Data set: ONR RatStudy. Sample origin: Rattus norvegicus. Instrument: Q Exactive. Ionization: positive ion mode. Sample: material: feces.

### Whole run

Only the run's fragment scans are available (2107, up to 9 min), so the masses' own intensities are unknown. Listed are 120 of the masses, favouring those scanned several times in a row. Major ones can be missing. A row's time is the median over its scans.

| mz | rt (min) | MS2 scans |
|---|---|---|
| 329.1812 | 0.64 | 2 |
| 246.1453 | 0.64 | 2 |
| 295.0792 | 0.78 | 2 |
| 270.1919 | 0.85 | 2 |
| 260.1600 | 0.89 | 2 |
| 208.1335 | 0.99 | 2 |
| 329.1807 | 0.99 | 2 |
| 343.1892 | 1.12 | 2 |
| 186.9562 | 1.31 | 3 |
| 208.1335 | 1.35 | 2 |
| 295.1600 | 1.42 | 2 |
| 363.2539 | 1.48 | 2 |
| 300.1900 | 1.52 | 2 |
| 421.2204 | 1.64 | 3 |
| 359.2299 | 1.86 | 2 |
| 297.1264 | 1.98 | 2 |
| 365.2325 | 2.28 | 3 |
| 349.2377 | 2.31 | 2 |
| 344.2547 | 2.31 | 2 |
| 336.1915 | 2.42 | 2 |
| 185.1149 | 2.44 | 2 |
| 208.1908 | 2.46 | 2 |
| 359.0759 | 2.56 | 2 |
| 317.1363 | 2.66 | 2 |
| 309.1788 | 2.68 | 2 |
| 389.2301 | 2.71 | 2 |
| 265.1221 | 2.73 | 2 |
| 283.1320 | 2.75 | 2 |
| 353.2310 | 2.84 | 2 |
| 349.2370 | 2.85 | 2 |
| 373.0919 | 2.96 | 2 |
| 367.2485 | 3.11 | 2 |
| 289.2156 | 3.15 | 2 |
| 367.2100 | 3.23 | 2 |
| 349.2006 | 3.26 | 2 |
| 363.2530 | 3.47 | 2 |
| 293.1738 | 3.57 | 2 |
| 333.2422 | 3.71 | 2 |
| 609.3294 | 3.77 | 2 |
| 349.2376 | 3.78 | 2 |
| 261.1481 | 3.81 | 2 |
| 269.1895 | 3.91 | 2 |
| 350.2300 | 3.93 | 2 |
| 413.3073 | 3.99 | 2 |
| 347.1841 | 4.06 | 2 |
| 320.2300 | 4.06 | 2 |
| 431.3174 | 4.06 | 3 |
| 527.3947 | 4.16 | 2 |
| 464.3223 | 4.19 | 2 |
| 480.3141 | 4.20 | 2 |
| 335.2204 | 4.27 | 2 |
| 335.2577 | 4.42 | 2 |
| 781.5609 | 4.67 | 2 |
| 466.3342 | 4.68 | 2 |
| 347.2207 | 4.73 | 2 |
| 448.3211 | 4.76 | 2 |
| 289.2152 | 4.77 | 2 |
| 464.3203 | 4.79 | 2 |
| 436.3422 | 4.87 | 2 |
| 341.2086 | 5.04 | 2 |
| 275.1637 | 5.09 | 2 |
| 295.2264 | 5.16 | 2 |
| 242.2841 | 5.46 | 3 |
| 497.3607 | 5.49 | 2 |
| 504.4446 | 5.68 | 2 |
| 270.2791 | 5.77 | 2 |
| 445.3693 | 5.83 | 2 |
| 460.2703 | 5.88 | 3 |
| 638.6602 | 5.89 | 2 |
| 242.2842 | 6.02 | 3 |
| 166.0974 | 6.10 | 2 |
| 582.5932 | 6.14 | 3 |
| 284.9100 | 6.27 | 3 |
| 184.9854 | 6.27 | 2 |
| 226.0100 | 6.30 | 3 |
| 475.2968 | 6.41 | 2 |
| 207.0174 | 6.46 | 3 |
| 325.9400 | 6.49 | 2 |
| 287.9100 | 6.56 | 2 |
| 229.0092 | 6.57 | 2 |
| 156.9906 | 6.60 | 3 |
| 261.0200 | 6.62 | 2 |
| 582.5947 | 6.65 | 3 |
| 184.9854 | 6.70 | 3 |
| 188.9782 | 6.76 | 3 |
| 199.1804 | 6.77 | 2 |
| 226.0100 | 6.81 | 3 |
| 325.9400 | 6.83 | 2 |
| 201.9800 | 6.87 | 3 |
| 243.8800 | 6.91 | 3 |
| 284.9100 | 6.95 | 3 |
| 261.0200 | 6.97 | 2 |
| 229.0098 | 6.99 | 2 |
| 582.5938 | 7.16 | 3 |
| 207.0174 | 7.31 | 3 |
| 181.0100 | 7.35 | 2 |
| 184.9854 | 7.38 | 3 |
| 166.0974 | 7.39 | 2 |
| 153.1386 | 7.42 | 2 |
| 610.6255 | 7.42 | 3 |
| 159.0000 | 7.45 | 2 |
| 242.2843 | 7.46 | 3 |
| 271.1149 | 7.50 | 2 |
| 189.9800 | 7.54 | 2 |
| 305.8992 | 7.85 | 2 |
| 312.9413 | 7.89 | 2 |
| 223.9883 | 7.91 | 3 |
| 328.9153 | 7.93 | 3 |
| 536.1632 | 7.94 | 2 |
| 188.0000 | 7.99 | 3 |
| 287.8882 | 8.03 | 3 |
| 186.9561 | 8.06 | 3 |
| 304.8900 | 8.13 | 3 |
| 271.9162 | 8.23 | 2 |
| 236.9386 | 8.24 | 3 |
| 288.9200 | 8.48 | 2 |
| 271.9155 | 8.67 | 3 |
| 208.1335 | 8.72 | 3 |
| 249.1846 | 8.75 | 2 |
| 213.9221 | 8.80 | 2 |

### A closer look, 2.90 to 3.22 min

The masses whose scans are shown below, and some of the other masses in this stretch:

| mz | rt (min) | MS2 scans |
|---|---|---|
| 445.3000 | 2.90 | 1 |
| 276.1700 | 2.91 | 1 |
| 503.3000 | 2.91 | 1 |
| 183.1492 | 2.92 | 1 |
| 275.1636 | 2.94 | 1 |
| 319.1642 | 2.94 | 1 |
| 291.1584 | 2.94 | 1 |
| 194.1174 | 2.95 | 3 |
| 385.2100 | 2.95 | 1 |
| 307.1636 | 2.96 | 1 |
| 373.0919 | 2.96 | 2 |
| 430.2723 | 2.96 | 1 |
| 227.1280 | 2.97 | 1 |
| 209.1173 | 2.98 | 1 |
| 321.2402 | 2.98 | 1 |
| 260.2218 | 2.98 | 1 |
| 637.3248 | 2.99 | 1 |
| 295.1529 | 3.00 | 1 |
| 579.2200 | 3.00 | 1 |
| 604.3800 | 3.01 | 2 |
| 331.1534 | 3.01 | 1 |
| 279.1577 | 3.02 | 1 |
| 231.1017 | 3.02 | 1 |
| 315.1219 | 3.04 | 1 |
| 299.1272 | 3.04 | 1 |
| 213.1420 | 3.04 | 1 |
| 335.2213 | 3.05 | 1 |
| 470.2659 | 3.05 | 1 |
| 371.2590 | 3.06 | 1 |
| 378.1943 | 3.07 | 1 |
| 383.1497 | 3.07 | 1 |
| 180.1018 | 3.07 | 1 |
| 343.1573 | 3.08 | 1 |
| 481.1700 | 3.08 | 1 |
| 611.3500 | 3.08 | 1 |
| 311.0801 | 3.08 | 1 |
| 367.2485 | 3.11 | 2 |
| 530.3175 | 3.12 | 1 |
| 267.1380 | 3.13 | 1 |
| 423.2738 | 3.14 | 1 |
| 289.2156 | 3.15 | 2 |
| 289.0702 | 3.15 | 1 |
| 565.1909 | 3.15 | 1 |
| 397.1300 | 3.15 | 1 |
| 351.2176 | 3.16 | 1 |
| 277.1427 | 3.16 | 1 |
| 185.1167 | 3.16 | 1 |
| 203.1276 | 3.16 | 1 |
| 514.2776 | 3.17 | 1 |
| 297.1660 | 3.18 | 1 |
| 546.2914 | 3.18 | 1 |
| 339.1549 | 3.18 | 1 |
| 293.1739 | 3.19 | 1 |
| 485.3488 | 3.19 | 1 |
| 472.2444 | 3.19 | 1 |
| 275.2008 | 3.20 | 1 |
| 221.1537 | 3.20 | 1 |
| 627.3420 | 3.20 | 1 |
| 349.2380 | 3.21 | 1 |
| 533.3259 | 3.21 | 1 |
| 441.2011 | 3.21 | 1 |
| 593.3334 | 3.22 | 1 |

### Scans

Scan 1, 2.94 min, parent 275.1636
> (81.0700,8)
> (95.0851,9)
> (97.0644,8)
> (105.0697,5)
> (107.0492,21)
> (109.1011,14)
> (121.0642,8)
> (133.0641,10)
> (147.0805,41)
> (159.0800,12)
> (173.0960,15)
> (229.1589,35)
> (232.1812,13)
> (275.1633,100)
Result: Tentatively Podocarpic acid, CC1(C(=O)O)CCCC2(C)c3cc(O)ccc3CCC12 or a related isomer (C17H22O3, [M+H]+). (p = 0.51).
Possible structures for C17H22O3 [M+H]+ (probability):
33% Podocarpic acid, CC1(C(=O)O)CCCC2(C)c3cc(O)ccc3CCC12
16% 13-Hydroxy-8,11,13-podocarpatrien-18-oic acid, CC1(C(=O)O)CCCC2(C)c3ccc(O)cc3CCC12
51% something else
Annotated peaks:
81.0700 = C6H9+
95.0851 = C7H11+
97.0644 = C6H9O+
105.0697 = C8H9+
107.0492 = C7H7O+
109.1011 = C8H13+
121.0642 = C8H9O+
133.0641 = C9H9O+
147.0805 = C10H11O+
159.0800 = C11H11O+
173.0960 = C12H13O+
229.1589 = C16H21O+
275.1633 = C17H23O3+ (precursor)

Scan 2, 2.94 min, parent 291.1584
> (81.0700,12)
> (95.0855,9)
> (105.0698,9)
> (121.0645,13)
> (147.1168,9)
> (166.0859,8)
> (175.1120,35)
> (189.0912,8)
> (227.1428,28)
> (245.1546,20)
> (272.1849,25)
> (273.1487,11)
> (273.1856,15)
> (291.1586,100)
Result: Tentative composition C17H23O4+. (p = 0.72).
Annotated peaks:
81.0700 = C6H9+
95.0855 = C7H11+
105.0698 = C8H9+
121.0645 = C8H9O+
147.1168 = C11H15+
175.1120 = C12H15O+
189.0912 = C12H13O2+
227.1428 = C16H19O+
245.1546 = C16H21O2+
273.1487 = C17H21O3+
291.1586 = C17H23O4+ (precursor)

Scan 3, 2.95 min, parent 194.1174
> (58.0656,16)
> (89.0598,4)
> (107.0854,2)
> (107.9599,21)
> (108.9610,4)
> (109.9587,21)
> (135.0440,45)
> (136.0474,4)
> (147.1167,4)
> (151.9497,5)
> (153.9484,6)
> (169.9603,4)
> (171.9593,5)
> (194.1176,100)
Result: Ion C11H16NO2+, likely [M+H]+ of C11H15NO2; structure open. (p = 0.89).
Annotated peaks:
58.0656 = C3H8N+
107.0854 = C8H11+
135.0440 = C8H7O2+
194.1176 = C11H16NO2+ (precursor)

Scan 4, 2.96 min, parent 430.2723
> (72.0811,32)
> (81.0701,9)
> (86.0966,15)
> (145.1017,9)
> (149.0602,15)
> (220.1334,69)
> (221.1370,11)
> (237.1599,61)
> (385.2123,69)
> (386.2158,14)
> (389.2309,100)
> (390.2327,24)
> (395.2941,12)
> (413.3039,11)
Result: Low-mass fragments fit 145.1017 C11H13+, 86.0966 C5H12N+, 81.0701 C6H9+, 72.0811 C4H10N+. Commonly read as 86.0966 (leucine or isoleucine immonium), though other structures fit. Formula: undetermined. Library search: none.

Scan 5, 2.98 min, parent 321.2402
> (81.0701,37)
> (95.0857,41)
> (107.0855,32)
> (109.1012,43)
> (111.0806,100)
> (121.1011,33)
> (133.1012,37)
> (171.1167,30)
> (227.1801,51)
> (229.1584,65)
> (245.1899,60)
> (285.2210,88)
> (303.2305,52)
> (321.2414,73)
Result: Tentative composition C20H33O3+. (p = 0.84).
Possible structures for C20H34O4 [M+H-H2O]+ (probability):
26% aphidicolin, CC1(CO)C(O)CCC2(C)C1CCC1CC3CC12CCC3(O)CO
74% something else
Annotated peaks:
81.0701 = C6H9+
95.0857 = C7H11+
107.0855 = C8H11+
109.1012 = C8H13+
111.0806 = C7H11O+
121.1011 = C9H13+
133.1012 = C10H13+
171.1167 = C13H15+
227.1801 = C17H23+
245.1899 = C17H25O+
285.2210 = C20H29O+
303.2305 = C20H31O2+
321.2414 = C20H33O3+ (precursor)

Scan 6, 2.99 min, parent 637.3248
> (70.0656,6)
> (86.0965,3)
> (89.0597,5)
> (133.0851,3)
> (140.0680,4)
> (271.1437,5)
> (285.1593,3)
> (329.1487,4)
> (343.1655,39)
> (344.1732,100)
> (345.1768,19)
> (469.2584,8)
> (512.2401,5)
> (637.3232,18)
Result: Low-mass fragments fit 89.0597 C4H9O2+, 70.0656 C4H8N+. Formula: undetermined. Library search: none.

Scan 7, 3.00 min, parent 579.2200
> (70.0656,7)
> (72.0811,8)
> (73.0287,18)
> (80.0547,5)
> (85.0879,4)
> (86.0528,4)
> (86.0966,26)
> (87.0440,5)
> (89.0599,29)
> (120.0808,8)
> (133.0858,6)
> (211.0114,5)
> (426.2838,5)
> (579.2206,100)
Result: Low-mass fragments fit 120.0808 C8H10N+, 89.0599 C4H9O2+, 87.0440 C4H7O2+, 86.0966 C5H12N+, 73.0287 C3H5O2+, 72.0811 C4H10N+, 70.0656 C4H8N+. Commonly read as 120.0808 (phenylalanine immonium), 89.0599 (polyethylene glycol unit), 86.0966 (leucine or isoleucine immonium), though other structures fit. Formula: undetermined. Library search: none.

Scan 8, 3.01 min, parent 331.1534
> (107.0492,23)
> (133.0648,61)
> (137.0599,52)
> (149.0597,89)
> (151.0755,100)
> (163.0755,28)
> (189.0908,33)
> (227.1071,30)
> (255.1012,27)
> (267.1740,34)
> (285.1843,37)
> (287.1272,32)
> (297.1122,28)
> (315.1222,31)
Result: Ion C19H23O5+, likely [M+H]+ of C19H22O5; structure open. (p = 0.89).
Annotated peaks:
107.0492 = C7H7O+
133.0648 = C9H9O+
137.0599 = C8H9O2+
149.0597 = C9H9O2+
151.0755 = C9H11O2+
163.0755 = C10H11O2+
189.0908 = C12H13O2+
227.1071 = C15H15O2+
255.1012 = C16H15O3+
287.1272 = C17H19O4+
297.1122 = C18H17O4+
315.1222 = C18H19O5+

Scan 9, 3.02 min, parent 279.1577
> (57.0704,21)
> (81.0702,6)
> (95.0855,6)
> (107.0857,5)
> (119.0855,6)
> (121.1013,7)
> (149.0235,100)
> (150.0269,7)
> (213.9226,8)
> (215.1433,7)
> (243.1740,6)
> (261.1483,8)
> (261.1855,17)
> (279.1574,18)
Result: Ion C16H23O4+, likely [M+H]+ of C16H22O4; structure open. (p = 1.00). Class: Benzene and substituted derivatives.
Annotated peaks:
57.0704 = C4H9+
81.0702 = C6H9+
95.0855 = C7H11+
107.0857 = C8H11+
119.0855 = C9H11+
121.1013 = C9H13+
149.0235 = C8H5O3+
215.1433 = C15H19O+
261.1483 = C16H21O3+
279.1574 = C16H23O4+ (precursor)

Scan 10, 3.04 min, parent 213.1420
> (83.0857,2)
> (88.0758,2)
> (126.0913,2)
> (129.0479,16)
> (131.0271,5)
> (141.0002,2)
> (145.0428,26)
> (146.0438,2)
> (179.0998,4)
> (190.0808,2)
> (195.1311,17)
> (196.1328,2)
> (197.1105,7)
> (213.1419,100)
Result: Precursor loses H2O to 195.1311. Low-mass fragments fit 83.0857 C6H11+. Formula: undetermined. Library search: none.

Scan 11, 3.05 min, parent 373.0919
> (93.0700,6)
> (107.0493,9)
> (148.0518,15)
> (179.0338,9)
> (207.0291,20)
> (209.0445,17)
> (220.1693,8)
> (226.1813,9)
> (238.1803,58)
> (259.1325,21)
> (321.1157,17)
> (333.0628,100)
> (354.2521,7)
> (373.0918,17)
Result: Ion C19H17O8+, likely [M+H]+ of C19H16O8; structure open. (p = 0.74).
Possible structures for C19H16O8 [M+H]+ (probability):
43% COc1c2c(cc3ccc(=O)oc13)OC(c1ccc(O)c(O)c1)C(CO)O2
57% something else
Annotated peaks:
93.0700 = C7H9+
107.0493 = C7H7O+
148.0518 = C9H8O2+•
179.0338 = C9H7O4+
207.0291 = C10H7O5+
209.0445 = C10H9O5+
333.0628 = C16H13O8+
373.0918 = C19H17O8+ (precursor)

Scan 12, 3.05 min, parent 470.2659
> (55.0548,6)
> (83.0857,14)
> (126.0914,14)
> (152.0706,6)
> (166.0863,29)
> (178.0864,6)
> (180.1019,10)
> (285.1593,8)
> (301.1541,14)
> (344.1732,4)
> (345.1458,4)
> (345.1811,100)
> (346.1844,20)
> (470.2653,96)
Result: Low-mass fragments fit 83.0857 C6H11+, 55.0548 C4H7+. Formula: undetermined. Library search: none.

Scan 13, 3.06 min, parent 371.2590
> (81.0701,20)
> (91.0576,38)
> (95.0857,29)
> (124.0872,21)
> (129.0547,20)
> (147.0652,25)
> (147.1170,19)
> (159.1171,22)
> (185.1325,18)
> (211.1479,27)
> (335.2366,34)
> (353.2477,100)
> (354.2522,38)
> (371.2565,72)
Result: Ion C24H35O3+, likely [M+H-2H2O]+ of C24H38O5; structure open. (p = 0.82). Class: Steroids and steroid derivatives.
Annotated peaks:
81.0701 = C6H9+
95.0857 = C7H11+
129.0547 = C6H9O3+
147.1170 = C11H15+
159.1171 = C12H15+
185.1325 = C14H17+
211.1479 = C16H19+
335.2366 = C24H31O+
353.2477 = C24H33O2+
371.2565 = C24H35O3+ (precursor)

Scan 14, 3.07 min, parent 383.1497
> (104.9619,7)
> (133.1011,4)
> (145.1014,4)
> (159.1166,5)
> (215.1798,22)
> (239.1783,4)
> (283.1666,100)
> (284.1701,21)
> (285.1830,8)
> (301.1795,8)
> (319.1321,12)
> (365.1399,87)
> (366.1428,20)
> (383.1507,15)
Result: Tentative composition C17H28NaO6S+. (p = 0.64).
Annotated peaks:
104.9619 = H2NaO3S+
133.1011 = C10H13+
159.1166 = C12H15+
215.1798 = C16H23+
285.1830 = C17H26NaO2+
301.1795 = C17H26NaO3+
319.1321 = C16H24NaO3S+
365.1399 = C17H26NaO5S+
383.1507 = C17H28NaO6S+ (precursor)

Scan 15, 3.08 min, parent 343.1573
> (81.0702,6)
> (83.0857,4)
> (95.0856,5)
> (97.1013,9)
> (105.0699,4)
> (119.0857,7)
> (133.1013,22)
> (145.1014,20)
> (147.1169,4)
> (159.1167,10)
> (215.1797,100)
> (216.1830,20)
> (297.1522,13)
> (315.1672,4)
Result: Precursor loses CH2O2 to 297.1522. Low-mass fragments fit 159.1167 C12H15+, 145.1014 C11H13+, 133.1013 C10H13+, 119.0857 C9H11+, 97.1013 C7H13+, 95.0856 C7H11+, 81.0702 C6H9+. Ranked ion formulas (unconfirmed): C17H27O5S+ 0.37. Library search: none.

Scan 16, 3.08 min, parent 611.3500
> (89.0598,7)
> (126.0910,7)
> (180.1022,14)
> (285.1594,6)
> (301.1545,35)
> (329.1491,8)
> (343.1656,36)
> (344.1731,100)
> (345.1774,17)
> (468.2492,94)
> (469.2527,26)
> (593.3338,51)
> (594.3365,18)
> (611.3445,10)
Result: Low-mass fragments fit 89.0598 C4H9O2+. Formula: undetermined. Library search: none.

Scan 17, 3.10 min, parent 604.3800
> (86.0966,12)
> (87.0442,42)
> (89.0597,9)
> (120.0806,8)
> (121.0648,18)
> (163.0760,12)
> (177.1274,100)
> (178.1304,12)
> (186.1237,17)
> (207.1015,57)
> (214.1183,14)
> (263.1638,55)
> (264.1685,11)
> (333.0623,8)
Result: [M+NH4]+ of C34H50O8, probably Cc1cc(CCC(=O)OCCOCCOCCOC(=O)CCc2cc(C)c(O)c(C(C)(C)C)c2)cc(C(C)(C)C)c1O. (p = 0.83). Class: Benzene and substituted derivatives.
Possible structures for C34H50O8 [M+NH4]+ (probability):
83% Cc1cc(CCC(=O)OCCOCCOCCOC(=O)CCc2cc(C)c(O)c(C(C)(C)C)c2)cc(C(C)(C)C)c1O
17% something else
Annotated peaks:
87.0442 = C4H7O2+
121.0648 = C8H9O+
163.0760 = C10H11O2+
177.1274 = C12H17O+ from *Cc1cc(C)c(O)c(C(C)(C)C)c1
207.1015 = C12H15O3+
263.1638 = C16H23O3+ from *CCOC(=O)CCc1cc(C)c(O)c(C(C)(C)C)c1

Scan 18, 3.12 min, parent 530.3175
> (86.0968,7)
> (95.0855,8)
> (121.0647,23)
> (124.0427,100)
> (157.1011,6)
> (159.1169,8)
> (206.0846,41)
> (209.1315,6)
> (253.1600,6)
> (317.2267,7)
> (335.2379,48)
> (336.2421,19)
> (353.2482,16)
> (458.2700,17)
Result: Low-mass fragments fit 159.1169 C12H15+, 157.1011 C12H13+, 95.0855 C7H11+, 86.0968 C5H12N+. Formula: undetermined. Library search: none.

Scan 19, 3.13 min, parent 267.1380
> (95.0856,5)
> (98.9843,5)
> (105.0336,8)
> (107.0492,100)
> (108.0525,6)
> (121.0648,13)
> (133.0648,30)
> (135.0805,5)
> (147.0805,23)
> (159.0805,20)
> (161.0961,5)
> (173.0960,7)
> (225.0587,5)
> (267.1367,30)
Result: Ion C18H19O2+, likely [M+H]+ of C18H18O2; structure open. (p = 0.76).
Possible structures for C18H18O2 [M+H]+ (probability):
8% 4b,5,6,10b,11,12-hexahydrochrysene-2,8-diol, Oc1ccc2c(c1)CCC1c3ccc(O)cc3CCC21
5% Oc1ccc2c(c1)CCC1(C2)Cc2ccc(O)cc2C1
4% Oc1ccc2c(c1)CC1(CC2)Cc2ccc(O)cc2C1
83% something else
Annotated peaks:
95.0856 = C7H11+
105.0336 = C7H5O+
107.0492 = C7H7O+
121.0648 = C8H9O+
133.0648 = C9H9O+
135.0805 = C9H11O+
147.0805 = C10H11O+
159.0805 = C11H11O+
161.0961 = C11H13O+
173.0960 = C12H13O+
267.1367 = C18H19O2+ (precursor)

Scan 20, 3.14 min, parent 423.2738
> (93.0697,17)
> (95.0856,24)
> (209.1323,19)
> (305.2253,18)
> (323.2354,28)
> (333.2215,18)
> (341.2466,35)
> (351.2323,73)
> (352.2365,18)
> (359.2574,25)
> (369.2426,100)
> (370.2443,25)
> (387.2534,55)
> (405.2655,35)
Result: Precursor loses H2O to 405.2655, 2 H2O to 387.2534, 3 H2O to 369.2426, CH2O2 + H2O to 359.2574. Low-mass fragments fit 95.0856 C7H11+, 93.0697 C7H9+. Formula: undetermined. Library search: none.

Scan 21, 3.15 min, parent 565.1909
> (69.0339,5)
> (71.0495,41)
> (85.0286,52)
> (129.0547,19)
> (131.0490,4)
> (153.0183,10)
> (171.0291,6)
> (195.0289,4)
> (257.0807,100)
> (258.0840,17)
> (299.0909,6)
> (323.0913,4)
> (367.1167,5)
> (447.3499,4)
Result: Tentatively CC1OC(OCC2OC(Oc3cc(O)c4c(c3)OC(c3ccccc3)CC4=O)C(O)C(O)C2O)C(O)C(O)C1O or a related isomer (C27H32O13, [M+H]+). (p = 0.53). Class: Flavonoids.
Possible structures for C27H32O13 [M+H]+ (probability):
33% CC1OC(OCC2OC(Oc3cc(O)c4c(c3)OC(c3ccccc3)CC4=O)C(O)C(O)C2O)C(O)C(O)C1O
11% Pinocembrin 7-rhamnosylglucoside, CC1OC(OC2C(Oc3cc(O)c4c(c3)OC(c3ccccc3)CC4=O)OC(CO)C(O)C2O)C(O)C(O)C1O
56% something else
Annotated peaks:
69.0339 = C4H5O+
71.0495 = C4H7O+
85.0286 = C4H5O2+
129.0547 = C6H9O3+
153.0183 = C7H5O4+
171.0291 = C7H7O5+
195.0289 = C9H7O5+
257.0807 = C15H13O4+
299.0909 = C17H15O5+
367.1167 = C21H19O6+

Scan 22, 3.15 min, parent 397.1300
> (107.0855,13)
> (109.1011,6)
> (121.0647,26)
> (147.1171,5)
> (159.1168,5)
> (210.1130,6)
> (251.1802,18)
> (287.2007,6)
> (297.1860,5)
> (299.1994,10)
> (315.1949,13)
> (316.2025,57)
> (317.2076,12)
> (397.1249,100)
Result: Low-mass fragments fit 159.1168 C12H15+, 147.1171 C11H15+, 109.1011 C8H13+, 107.0855 C8H11+. Formula: undetermined. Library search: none.

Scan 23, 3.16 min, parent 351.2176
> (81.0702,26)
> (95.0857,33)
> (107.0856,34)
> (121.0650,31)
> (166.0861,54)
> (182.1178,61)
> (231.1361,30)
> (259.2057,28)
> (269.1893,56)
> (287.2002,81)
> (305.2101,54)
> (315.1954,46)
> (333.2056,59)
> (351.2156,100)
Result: Ion C20H31O5+, likely [M+H]+ of C20H30O5; structure open. (p = 0.89).
Annotated peaks:
81.0702 = C6H9+
95.0857 = C7H11+
107.0856 = C8H11+
121.0650 = C8H9O+
259.2057 = C18H27O+
269.1893 = C19H25O+
287.2002 = C19H27O2+
305.2101 = C19H29O3+
315.1954 = C20H27O3+
333.2056 = C20H29O4+
351.2156 = C20H31O5+ (precursor)

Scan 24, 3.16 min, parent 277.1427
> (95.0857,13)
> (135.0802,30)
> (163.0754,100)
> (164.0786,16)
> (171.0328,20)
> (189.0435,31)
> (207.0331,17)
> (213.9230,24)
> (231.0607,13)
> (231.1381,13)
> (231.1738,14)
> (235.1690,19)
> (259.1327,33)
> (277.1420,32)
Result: Tentative composition C16H21O4+. A better scan would help confirm this. (p = 0.78).
Annotated peaks:
95.0857 = C7H11+
135.0802 = C9H11O+
163.0754 = C10H11O2+
231.1381 = C15H19O2+
259.1327 = C16H19O3+
277.1420 = C16H21O4+ (precursor)

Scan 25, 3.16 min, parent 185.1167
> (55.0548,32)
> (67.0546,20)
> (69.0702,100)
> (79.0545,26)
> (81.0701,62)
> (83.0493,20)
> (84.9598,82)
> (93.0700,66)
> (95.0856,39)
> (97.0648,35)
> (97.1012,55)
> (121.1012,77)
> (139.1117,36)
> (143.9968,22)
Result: Ion C10H17O3+, likely [M+H]+ of C10H16O3; structure open. (p = 0.74).
Possible structures (probability):
7% Sebacic acid, O=C(O)CCCCCCCCC(=O)O as [M+H-H2O]+
7% oxacycloundecane-2,3-dione, O=C1CCCCCCCCOC1=O as [M+H]+
5% 9-methyloxecane-2,8-dione, CC1COC(=O)CCCCCC1=O as [M+H]+
4% oxacycloundecane-2,11-dione, O=C1CCCCCCCCC(=O)O1 as [M+H]+
3% 3-pentyloxane-2,6-dione, CCCCCC1CCC(=O)OC1=O as [M+H]+
74% something else
Annotated peaks:
55.0548 = C4H7+
67.0546 = C5H7+
69.0702 = C5H9+
79.0545 = C6H7+
81.0701 = C6H9+
83.0493 = C5H7O+
93.0700 = C7H9+
95.0856 = C7H11+
97.0648 = C6H9O+
97.1012 = C7H13+
121.1012 = C9H13+
139.1117 = C9H15O+

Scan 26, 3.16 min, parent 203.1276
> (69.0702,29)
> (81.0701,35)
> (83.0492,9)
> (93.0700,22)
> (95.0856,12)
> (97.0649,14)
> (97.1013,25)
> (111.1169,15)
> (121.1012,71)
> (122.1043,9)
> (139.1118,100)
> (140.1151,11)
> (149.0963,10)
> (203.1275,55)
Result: Putatively Sebacic acid (C10H18O4, [M+H]+): C(CCCCCC(=O)O)CCC(=O)O In shorthand, FA 10:1;O2. Compound class: Lipids and lipid-like molecules > Fatty Acyls.
Annotated peaks:
69.0702 = C5H9+
81.0701 = C6H9+
83.0492 = C5H7O+
93.0700 = C7H9+
95.0856 = C7H11+
97.0649 = C6H9O+
97.1013 = C7H13+
111.1169 = C8H15+
121.1012 = C9H13+
139.1118 = C9H15O+
149.0963 = C10H13O+
203.1275 = C10H19O4+ (precursor)

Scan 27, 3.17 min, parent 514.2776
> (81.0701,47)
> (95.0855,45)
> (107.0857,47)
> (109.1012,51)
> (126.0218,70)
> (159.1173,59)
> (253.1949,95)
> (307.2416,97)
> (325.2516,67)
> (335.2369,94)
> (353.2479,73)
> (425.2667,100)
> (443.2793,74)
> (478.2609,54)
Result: Low-mass fragments fit 159.1173 C12H15+, 109.1012 C8H13+, 107.0857 C8H11+, 95.0855 C7H11+, 81.0701 C6H9+. Ranked ion formulas (unconfirmed): C29H40NO7+ 0.14. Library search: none.

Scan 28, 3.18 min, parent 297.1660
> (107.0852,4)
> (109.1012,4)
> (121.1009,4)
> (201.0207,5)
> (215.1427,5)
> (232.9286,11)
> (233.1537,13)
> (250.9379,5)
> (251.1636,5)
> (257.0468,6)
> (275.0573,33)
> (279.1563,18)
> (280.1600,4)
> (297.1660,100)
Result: Tentative composition C14H26NaO5+. A better scan would help confirm this.

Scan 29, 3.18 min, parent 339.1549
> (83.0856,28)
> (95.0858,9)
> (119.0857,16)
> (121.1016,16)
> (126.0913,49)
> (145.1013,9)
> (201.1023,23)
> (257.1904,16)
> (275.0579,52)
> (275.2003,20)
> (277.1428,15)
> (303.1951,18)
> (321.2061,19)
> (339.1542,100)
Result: Tentative composition C16H23N2O6+. This spectrum alone may not be enough to confirm it. (p = 0.68).
Annotated peaks:
83.0856 = C6H11+
95.0858 = C7H11+
119.0857 = C9H11+
121.1016 = C9H13+
126.0913 = C7H12NO+
145.1013 = C11H13+
201.1023 = C12H13N2O+
339.1542 = C16H23N2O6+ (precursor)

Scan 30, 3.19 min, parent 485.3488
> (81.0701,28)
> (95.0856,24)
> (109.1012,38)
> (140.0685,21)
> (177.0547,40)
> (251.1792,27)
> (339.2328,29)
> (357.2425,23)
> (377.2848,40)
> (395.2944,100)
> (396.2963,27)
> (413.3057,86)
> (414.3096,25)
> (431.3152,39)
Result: Tentative composition C27H49O7+. (p = 0.59).
Annotated peaks:
81.0701 = C6H9+
95.0856 = C7H11+
109.1012 = C8H13+
177.0547 = C10H9O3+
251.1792 = C19H23+
395.2944 = C27H39O2+
413.3057 = C27H41O3+
431.3152 = C27H43O4+

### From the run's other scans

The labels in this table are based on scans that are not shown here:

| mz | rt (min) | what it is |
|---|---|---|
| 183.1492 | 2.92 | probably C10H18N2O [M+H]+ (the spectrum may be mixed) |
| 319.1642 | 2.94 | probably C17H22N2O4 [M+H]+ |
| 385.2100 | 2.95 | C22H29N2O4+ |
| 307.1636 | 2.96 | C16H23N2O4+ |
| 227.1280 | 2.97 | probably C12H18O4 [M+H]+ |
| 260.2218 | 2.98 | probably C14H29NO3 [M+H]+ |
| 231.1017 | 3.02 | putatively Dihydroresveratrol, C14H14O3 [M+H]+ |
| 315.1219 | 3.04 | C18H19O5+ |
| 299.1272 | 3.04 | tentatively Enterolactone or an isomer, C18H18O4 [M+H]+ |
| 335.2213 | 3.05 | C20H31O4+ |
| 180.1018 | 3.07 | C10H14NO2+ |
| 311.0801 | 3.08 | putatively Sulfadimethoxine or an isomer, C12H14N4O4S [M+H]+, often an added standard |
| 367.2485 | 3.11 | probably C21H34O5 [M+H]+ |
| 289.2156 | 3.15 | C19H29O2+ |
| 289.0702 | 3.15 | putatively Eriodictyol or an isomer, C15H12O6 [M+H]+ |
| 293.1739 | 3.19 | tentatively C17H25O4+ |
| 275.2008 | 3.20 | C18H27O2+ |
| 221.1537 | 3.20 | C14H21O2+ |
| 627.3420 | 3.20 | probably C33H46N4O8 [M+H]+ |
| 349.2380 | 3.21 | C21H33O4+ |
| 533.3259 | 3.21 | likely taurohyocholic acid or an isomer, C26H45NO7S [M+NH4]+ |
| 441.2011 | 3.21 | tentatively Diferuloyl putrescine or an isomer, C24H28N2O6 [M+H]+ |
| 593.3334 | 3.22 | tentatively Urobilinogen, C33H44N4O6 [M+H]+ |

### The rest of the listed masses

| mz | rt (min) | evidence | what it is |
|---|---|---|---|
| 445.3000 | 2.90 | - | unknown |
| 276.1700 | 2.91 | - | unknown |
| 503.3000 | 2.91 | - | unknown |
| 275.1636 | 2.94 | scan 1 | tentatively Podocarpic acid or an isomer, C17H22O3 [M+H]+ |
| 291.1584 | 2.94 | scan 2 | tentatively C17H23O4+ |
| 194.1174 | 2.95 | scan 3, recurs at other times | probably C11H15NO2 [M+H]+ (perhaps background, or a peak's tail) |
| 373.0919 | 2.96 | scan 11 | probably C19H16O8 [M+H]+ |
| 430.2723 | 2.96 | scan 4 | unknown |
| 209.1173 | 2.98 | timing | probably [M+H-H2O]+ of the molecule that gives 227.1280 (C12H18O4) |
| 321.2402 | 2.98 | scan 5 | tentatively C20H33O3+ |
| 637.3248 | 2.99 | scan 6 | unknown |
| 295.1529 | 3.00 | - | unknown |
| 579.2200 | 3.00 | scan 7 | unknown |
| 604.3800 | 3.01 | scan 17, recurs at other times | likely Cc1cc(CCC(=O)OCCOCCOCCOC(=O)CCc2cc(C)c(O)c(C(C)(C)C)c2)cc(C(C)(C)C)c1O, C34H50O8 [M+NH4]+, usually a lab contaminant (perhaps background, or a peak's tail) |
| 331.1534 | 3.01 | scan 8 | probably C19H22O5 [M+H]+ |
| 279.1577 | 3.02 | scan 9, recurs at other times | probably C16H22O4 [M+H]+ (perhaps background, or a peak's tail) |
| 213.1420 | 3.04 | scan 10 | unknown |
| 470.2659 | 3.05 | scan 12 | unknown |
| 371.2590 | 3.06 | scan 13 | probably C24H38O5 [M+H-2H2O]+ |
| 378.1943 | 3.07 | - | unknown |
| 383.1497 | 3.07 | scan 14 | tentatively C17H28NaO6S+ |
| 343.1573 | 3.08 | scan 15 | unknown |
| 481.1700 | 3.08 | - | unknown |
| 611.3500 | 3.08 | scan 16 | unknown |
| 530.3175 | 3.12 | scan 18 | unknown |
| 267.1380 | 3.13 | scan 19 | probably C18H18O2 [M+H]+ |
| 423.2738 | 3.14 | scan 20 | unknown |
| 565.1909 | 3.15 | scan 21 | tentatively CC1OC(OCC2OC(Oc3cc(O)c4c(c3)OC(c3ccccc3)CC4=O)C(O)C(O)C2O)C(O)C(O)C1O or an isomer, C27H32O13 [M+H]+ |
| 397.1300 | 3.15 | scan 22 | unknown |
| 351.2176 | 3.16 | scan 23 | probably C20H30O5 [M+H]+ |
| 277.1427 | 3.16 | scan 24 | tentatively C16H21O4+ |
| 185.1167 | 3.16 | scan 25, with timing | probably [M+H-H2O]+ of the molecule that gives 203.1276 (putatively Sebacic acid) |
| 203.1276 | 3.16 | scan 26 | putatively Sebacic acid, C10H18O4 [M+H]+ |
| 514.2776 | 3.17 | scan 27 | unknown |
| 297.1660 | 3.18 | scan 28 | tentatively C14H26NaO5+ |
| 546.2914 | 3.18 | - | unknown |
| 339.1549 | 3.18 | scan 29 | tentatively C16H23N2O6+ |
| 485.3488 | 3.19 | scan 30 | tentatively C27H49O7+ |
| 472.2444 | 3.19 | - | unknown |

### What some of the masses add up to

- At 2.97 min, 2 masses probably come from one molecule, C12H18O4: 227.1280 [M+H]+ and 209.1173 [M+H-H2O]+.
- At 3.16 min, 2 masses probably come from one molecule, putatively Sebacic acid (C10H18O4): 203.1276 [M+H]+ and 185.1167 [M+H-H2O]+.